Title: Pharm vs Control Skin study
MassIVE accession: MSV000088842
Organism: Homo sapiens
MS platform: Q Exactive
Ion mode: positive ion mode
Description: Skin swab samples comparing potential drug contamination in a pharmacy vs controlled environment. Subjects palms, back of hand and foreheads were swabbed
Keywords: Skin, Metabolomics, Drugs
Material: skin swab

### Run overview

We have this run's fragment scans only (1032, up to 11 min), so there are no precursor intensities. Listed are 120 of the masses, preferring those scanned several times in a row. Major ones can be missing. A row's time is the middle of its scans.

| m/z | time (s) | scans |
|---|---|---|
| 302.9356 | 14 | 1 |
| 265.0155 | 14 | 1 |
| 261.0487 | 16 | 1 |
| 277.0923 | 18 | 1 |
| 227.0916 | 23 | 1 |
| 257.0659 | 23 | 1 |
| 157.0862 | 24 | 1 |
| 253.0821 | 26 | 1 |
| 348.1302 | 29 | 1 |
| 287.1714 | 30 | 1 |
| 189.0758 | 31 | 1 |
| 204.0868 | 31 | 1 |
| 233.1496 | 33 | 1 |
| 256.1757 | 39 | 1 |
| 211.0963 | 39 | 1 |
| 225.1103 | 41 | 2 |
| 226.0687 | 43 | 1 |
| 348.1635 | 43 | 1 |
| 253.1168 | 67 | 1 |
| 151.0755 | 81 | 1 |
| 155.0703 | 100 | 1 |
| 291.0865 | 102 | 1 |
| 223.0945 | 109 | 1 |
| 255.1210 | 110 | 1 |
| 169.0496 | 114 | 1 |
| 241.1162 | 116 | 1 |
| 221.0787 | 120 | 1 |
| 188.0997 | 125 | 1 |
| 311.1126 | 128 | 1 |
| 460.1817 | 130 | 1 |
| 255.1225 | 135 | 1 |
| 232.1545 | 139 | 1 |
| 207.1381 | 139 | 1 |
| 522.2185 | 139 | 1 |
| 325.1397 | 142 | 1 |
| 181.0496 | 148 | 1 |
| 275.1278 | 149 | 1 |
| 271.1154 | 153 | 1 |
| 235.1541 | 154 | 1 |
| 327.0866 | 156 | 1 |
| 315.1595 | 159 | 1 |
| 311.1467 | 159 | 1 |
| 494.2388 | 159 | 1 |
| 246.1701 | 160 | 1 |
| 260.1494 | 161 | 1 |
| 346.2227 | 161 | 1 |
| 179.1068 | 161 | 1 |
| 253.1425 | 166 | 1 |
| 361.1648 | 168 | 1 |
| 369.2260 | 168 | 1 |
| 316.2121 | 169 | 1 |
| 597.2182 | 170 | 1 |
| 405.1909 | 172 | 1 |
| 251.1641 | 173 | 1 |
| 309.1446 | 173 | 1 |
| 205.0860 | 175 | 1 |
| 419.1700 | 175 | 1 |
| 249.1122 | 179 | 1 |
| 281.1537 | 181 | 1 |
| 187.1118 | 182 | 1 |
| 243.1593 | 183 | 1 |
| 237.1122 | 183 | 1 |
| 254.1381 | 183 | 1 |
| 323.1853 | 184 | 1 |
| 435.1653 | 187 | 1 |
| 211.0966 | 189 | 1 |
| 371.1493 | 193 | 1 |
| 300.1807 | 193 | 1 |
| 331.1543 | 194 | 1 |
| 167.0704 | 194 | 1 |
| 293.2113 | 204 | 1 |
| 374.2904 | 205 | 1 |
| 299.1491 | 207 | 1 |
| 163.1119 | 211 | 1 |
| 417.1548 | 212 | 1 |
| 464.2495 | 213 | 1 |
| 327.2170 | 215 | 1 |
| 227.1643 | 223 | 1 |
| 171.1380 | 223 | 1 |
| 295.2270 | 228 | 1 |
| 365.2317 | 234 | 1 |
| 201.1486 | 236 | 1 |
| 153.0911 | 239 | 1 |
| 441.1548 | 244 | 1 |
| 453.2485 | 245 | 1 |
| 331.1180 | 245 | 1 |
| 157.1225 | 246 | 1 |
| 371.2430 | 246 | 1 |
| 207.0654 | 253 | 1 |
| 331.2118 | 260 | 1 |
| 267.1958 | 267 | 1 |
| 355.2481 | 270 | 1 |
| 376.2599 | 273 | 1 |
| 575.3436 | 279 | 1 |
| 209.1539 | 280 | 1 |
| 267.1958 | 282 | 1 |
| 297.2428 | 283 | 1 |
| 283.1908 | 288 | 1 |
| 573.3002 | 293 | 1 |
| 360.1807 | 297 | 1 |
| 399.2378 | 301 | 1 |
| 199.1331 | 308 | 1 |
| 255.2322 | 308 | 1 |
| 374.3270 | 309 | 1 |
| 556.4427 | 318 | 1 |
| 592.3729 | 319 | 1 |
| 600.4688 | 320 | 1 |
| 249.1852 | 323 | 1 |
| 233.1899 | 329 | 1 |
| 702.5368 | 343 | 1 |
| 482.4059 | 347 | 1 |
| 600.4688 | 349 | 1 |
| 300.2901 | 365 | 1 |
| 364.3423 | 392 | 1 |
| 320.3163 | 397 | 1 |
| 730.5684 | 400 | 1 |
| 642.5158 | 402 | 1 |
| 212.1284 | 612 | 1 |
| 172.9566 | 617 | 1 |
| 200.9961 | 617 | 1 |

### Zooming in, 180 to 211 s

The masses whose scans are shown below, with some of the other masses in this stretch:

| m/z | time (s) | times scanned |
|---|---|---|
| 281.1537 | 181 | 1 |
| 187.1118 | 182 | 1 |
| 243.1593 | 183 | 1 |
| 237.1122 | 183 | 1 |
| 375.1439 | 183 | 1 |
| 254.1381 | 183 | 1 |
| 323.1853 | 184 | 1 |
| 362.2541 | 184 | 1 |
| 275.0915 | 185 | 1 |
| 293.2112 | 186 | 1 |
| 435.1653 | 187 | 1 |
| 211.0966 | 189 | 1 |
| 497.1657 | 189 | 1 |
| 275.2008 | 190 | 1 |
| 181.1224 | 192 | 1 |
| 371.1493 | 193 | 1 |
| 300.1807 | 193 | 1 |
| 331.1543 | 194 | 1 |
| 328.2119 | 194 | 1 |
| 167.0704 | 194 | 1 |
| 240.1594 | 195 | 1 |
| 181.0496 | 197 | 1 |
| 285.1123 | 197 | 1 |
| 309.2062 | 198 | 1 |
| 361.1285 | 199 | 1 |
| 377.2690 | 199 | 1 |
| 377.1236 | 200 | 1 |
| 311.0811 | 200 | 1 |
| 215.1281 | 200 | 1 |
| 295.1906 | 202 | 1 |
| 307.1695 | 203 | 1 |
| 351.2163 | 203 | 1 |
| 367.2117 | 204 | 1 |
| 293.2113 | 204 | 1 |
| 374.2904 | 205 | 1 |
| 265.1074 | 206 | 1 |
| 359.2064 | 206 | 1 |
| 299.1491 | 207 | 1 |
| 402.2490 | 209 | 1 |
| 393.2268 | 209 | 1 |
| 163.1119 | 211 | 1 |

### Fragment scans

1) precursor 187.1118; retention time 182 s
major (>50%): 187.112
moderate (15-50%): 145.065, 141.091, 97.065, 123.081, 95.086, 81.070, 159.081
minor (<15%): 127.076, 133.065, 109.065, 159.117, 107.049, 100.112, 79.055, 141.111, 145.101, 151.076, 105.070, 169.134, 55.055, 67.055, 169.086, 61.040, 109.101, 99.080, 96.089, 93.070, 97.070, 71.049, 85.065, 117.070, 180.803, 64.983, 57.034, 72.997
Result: Fragment formulas: 159.081 C11H11O+, 145.065 C10H9O+, 133.065 C9H9O+, 97.065 C6H9O+, 95.086 C7H11+, 81.070 C6H9+. Composition C13H15O+; not identified further.

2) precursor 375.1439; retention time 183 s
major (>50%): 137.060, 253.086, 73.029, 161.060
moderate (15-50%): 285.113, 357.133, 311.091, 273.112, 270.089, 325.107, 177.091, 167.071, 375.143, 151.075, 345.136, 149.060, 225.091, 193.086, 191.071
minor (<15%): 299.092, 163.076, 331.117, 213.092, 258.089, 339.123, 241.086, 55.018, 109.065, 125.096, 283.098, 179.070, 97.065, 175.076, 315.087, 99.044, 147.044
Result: Composition C20H23O7+; not identified further.

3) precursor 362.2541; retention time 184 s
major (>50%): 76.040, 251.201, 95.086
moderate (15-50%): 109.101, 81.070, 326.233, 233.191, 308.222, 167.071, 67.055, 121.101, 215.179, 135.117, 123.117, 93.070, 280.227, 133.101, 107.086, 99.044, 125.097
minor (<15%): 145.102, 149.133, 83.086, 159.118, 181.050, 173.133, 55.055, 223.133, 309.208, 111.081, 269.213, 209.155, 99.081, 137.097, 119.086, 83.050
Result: Likely formula C18H35NO6 ([M+H]+, ion C18H36NO6+). Likely class: Carboxylic acids and derivatives.
Possible structures for C18H35NO6 [M+H]+ (probability):
  O=C(O)CNC(=O)CCCCCCCC(O)C(O)CCCCCCO (in silico): 0.16
  none of these: 0.84

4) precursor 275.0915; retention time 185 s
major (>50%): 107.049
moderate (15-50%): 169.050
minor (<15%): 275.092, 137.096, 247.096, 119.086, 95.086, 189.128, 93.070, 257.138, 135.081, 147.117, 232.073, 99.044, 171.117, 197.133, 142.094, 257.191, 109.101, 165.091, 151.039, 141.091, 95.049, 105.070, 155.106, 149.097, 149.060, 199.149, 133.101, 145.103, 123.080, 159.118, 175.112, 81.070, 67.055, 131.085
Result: Fragments: 247.096 C14H15O4+, 169.050 C8H9O4+, 107.049 C7H7O+. Likely formula C15H14O5 ([M+H]+, ion C15H15O5+).

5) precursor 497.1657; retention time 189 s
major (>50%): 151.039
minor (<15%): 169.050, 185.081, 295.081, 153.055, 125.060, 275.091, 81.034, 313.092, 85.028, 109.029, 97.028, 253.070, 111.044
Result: Composition C23H29O12+; not identified further. Likely class: Tannins.

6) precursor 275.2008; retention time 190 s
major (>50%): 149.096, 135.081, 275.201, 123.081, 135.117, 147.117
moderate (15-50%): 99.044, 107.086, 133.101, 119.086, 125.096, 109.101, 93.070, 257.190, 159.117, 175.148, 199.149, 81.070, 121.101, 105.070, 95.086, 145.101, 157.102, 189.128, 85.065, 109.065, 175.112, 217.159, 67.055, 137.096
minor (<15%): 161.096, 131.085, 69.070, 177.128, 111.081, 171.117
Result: Fragment formulas: 149.096 C10H13O+, 135.081 C9H11O+. Composition C18H27O2+; not identified further.

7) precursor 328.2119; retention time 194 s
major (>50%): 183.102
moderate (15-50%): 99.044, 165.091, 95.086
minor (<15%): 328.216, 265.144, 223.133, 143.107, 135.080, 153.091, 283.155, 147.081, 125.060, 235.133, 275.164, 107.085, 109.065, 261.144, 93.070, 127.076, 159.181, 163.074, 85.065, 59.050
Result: Assigned ions: 183.102 C10H15O3+, 165.091 C10H13O2+, 99.044 C5H7O2+, 95.086 C7H11+. Tentative composition C17H30NO5+.

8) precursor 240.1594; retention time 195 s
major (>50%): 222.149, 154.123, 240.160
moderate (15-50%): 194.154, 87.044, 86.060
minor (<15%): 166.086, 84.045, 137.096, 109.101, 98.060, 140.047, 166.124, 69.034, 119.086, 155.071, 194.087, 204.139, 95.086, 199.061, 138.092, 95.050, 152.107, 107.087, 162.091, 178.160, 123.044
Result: Likely formula C13H21NO3 ([M+H]+, ion C13H22NO3+).

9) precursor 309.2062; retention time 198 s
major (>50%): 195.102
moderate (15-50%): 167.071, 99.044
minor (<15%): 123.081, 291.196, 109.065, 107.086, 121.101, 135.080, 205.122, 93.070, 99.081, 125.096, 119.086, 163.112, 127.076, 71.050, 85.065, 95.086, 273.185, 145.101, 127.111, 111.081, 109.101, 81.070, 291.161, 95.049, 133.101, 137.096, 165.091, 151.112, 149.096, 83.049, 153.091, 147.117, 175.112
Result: Composition C18H29O4+; not identified further.

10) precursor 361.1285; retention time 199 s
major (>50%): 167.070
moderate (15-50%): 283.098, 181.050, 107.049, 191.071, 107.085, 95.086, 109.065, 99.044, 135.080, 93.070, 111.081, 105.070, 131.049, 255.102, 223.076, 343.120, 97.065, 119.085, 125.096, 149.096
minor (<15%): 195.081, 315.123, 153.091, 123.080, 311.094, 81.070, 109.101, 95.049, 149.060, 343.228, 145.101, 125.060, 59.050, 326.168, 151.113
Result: Likely formula C19H20O7 ([M+H]+, ion C19H21O7+).
Possible structures for C19H20O7 [M+H]+ (probability):
  COc1cc(C2Oc3c(OC)cc(C=O)cc3C2CO)cc(OC)c1O: 0.15
  none of these: 0.85

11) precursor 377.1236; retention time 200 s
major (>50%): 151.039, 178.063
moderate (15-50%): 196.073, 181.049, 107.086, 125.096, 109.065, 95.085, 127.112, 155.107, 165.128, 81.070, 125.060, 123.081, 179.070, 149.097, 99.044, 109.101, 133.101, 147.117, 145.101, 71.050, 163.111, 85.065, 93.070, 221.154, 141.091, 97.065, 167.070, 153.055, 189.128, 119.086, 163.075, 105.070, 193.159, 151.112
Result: Fragment formulas: 181.049 C9H9O4+, 151.039 C8H7O3+, 107.086 C8H11+. Likely formula C19H20O8 ([M+H]+, ion C19H21O8+).

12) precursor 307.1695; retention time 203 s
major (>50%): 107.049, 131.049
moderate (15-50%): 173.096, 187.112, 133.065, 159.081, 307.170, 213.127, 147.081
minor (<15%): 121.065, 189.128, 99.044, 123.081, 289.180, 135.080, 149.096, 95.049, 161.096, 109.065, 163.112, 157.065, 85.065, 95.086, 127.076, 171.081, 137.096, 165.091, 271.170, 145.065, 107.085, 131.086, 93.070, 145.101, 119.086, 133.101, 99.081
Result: Composition C21H23O2+; not identified further.

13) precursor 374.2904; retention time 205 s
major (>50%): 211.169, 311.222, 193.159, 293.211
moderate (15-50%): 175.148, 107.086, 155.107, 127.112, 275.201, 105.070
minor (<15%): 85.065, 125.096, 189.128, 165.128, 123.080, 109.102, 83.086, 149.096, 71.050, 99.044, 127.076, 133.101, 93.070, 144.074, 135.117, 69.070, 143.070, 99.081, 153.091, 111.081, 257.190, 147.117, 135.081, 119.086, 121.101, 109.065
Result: Tentative composition C20H40NO5+. Another ion of the same compound would help confirm this.

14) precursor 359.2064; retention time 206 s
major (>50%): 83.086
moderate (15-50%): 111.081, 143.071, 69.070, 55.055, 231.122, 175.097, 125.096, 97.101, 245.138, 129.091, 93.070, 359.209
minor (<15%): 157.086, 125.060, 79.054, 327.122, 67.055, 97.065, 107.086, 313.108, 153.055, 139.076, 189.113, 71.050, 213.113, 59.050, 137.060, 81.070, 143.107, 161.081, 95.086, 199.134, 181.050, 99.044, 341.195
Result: Tentative composition C18H31O7+.
Possible structures for C18H30O7 [M+H]+ (probability):
  9-[(8-carboxyoctanoyl)oxy]-9-oxononanoic acid, O=C(O)CCCCCCCC(=O)OC(=O)CCCCCCCC(=O)O: 0.16
  none of these: 0.84

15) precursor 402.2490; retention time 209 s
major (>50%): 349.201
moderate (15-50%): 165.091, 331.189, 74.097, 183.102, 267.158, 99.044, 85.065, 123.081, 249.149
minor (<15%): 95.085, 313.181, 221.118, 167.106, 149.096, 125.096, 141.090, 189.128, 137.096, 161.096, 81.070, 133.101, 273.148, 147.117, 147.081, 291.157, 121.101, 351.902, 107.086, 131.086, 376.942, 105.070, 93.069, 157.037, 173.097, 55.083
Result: Tentative composition C20H36NO7+. A better scan would help confirm this.

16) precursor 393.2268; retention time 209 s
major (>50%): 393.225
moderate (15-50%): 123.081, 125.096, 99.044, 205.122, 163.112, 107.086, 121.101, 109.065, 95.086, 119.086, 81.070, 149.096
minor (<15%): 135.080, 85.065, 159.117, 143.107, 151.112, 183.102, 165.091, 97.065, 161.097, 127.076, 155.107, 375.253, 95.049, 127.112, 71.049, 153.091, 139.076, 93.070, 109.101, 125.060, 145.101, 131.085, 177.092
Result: Assigned product ions: 205.122 C13H17O2+, 163.112 C11H15O+, 125.096 C8H13O+, 99.044 C5H7O2+. Likely formula C20H34O6 ([M+Na]+, ion C20H34NaO6+).

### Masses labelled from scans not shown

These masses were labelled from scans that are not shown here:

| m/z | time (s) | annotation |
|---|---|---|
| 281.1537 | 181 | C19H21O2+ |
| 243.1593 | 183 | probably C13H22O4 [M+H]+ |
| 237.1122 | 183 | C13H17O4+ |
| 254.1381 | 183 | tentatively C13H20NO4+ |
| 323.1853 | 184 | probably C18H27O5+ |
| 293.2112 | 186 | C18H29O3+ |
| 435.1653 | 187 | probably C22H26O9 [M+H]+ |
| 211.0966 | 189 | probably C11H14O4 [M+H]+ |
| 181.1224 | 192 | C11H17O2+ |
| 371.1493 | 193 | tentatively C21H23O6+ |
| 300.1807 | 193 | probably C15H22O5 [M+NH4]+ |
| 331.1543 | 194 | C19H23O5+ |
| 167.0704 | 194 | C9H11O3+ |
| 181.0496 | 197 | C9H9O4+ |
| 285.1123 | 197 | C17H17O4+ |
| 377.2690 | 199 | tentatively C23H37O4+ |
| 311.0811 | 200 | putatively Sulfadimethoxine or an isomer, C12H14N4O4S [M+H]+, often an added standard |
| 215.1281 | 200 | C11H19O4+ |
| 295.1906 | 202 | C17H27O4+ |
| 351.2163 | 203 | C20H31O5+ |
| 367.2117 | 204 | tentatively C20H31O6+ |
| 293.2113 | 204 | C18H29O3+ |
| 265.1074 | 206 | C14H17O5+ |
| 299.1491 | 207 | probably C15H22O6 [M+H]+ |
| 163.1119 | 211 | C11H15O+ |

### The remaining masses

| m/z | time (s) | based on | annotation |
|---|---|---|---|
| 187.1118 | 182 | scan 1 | C13H15O+ |
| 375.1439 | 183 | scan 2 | C20H23O7+ |
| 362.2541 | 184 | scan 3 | probably C18H35NO6 [M+H]+ |
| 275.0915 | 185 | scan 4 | probably C15H14O5 [M+H]+ |
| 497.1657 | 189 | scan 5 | C23H29O12+ |
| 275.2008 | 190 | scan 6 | C18H27O2+ |
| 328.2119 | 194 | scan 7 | tentatively C17H30NO5+ |
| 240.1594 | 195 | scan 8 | probably C13H21NO3 [M+H]+ |
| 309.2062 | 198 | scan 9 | C18H29O4+ |
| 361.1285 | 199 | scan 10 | probably C19H20O7 [M+H]+ |
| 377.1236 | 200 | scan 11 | probably C19H20O8 [M+H]+ |
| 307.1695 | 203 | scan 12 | C21H23O2+ |
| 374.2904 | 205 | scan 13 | tentatively C20H40NO5+ |
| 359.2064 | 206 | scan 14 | tentatively C18H31O7+ |
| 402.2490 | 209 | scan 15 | tentatively C20H36NO7+ |
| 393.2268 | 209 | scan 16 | probably C20H34O6 [M+Na]+ |